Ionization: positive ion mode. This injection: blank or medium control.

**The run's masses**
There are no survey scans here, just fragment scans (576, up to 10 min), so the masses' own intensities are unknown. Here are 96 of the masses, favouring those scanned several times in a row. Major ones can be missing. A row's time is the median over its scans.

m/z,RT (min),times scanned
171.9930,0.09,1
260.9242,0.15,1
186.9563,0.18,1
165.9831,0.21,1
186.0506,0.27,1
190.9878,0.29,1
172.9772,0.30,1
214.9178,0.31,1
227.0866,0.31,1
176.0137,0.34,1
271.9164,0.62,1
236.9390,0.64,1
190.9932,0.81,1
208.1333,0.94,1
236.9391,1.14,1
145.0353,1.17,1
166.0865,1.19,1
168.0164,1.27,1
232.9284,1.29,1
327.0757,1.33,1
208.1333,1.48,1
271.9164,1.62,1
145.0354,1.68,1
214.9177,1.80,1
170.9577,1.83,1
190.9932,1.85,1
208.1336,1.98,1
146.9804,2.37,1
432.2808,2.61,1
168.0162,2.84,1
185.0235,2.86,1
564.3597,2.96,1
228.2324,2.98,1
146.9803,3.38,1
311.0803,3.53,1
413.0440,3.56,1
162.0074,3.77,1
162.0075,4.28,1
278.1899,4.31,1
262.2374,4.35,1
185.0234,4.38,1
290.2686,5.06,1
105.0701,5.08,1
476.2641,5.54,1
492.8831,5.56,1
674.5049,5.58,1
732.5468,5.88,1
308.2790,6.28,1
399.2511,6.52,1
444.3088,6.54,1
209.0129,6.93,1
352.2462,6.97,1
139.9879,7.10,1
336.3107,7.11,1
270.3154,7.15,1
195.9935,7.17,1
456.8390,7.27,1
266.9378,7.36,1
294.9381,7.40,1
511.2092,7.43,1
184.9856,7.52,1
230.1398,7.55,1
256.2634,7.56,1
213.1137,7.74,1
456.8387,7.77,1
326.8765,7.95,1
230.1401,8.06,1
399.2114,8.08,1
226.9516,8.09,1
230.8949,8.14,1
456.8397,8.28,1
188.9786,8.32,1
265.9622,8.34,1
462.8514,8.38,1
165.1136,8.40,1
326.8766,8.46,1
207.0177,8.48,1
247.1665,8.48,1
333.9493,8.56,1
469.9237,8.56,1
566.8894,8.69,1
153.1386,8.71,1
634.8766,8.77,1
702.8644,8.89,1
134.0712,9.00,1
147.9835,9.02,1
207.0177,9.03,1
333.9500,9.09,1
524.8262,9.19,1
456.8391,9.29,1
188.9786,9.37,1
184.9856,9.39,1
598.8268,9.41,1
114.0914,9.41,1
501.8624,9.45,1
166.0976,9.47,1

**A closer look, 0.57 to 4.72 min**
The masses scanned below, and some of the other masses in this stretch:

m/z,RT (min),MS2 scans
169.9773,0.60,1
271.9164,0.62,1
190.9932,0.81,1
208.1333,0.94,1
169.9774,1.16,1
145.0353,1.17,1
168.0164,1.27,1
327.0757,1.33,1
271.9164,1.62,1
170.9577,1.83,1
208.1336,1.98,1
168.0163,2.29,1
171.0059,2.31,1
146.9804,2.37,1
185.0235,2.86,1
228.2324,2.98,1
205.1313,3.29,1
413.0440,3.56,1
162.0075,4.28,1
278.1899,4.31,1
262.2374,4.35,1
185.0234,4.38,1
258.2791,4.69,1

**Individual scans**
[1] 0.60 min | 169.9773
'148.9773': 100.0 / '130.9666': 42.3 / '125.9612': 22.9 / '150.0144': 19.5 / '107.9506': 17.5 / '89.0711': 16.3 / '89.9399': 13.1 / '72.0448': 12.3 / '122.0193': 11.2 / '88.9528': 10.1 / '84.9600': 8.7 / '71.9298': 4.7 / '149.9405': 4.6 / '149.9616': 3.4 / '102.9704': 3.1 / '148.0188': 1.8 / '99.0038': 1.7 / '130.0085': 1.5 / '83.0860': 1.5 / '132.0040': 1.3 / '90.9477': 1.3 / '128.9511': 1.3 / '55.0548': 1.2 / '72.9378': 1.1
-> Reads as inorganic or metal-containing ion. (p = 0.80)

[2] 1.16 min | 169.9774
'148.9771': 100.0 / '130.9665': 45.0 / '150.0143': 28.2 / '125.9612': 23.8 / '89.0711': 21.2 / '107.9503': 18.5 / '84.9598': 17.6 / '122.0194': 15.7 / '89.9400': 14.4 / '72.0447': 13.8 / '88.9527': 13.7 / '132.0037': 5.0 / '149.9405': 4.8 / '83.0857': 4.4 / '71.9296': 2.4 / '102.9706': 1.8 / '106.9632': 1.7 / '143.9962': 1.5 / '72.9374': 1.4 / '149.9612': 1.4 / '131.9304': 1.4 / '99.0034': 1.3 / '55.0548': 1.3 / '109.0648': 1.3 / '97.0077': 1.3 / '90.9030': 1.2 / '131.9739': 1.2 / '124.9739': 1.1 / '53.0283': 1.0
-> Reads as inorganic or metal-containing ion. (p = 0.80)

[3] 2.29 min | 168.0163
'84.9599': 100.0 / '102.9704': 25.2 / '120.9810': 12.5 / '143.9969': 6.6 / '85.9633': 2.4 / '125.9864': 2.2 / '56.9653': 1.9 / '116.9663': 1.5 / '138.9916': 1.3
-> Reads as inorganic or metal-containing ion. (p = 0.80)

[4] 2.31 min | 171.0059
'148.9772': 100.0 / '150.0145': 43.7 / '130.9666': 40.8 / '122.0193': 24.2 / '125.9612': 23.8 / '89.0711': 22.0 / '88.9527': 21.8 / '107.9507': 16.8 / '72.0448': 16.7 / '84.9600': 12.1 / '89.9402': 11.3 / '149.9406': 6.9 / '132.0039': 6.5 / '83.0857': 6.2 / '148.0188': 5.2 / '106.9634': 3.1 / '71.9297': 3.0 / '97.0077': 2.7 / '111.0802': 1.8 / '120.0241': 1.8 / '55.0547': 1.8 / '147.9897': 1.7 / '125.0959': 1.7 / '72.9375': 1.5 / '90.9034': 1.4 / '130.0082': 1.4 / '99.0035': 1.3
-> Reads as inorganic or metal-containing ion. (p = 0.80)

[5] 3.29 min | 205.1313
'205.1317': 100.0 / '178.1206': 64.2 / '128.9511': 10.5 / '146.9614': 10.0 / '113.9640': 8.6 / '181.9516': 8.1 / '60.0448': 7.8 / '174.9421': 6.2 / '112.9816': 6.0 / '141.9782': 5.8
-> Tentative composition C10H18N2NaO+. This scan alone may not settle the call. (p = 0.74).
Peaks: 205.1317 precursor; 178.1206 C9H17NNaO+ (HCN lost); 60.0448 C2H6NO+

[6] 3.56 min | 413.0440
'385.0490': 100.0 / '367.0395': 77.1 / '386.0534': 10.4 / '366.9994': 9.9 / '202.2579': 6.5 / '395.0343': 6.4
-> Neutral losses: CO to 385.0490, CH2O2 to 367.0395. Tentative formulas, best first: C19H13N2O7S+, score 0.37. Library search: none.

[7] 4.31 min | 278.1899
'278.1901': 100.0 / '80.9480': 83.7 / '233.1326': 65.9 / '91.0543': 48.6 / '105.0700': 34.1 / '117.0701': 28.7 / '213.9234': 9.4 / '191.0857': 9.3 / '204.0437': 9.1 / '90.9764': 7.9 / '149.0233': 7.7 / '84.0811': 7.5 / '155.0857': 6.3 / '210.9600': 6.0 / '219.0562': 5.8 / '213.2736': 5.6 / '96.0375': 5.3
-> Composition C20H24N+; not identified further. (p = 1.00).
Peaks: 278.1901 precursor; 233.1326 C18H17+ (C2H7N lost); 191.0857 C15H11+ (C5H13N lost); 155.0857 C12H11+; 117.0701 C9H9+; 105.0700 C8H9+; 91.0543 C7H7+; 84.0811 C5H10N+

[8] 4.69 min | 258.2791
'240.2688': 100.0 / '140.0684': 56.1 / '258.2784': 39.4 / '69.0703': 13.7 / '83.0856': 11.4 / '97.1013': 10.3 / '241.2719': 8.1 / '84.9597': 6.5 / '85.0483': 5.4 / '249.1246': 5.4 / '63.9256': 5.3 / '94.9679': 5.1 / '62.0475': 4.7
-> Ion C16H36NO+, likely [M+H]+ of C16H35NO; structure open. This scan alone may not settle the call. (p = 0.87).
Possible structures for C16H35NO [M+H]+ (probability): 1-aminohexadecan-2-ol, CCCCCCCCCCCCCCC(O)CN (0.27); something else (0.73)
Peaks: 258.2784 precursor; 240.2688 C16H34N+ (H2O lost); 97.1013 C7H13+; 83.0856 C6H11+; 69.0703 C5H9+

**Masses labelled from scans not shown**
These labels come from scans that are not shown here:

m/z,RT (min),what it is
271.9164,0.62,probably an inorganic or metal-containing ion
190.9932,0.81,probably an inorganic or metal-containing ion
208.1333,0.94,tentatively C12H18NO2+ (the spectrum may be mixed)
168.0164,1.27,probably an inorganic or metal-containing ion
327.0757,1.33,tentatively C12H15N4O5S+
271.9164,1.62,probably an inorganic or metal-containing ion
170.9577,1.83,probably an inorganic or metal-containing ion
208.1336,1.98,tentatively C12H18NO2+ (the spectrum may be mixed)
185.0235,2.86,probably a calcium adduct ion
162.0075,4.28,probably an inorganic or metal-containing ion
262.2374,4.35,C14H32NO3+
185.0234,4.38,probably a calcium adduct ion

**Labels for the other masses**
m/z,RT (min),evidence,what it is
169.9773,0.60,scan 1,probably an inorganic or metal-containing ion
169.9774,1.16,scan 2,probably an inorganic or metal-containing ion
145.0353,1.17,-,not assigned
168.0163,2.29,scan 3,probably an inorganic or metal-containing ion
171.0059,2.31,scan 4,probably an inorganic or metal-containing ion
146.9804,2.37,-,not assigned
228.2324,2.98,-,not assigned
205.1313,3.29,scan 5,tentatively C10H18N2NaO+
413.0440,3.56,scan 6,not assigned
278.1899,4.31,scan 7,C20H24N+
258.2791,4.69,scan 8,probably C16H35NO [M+H]+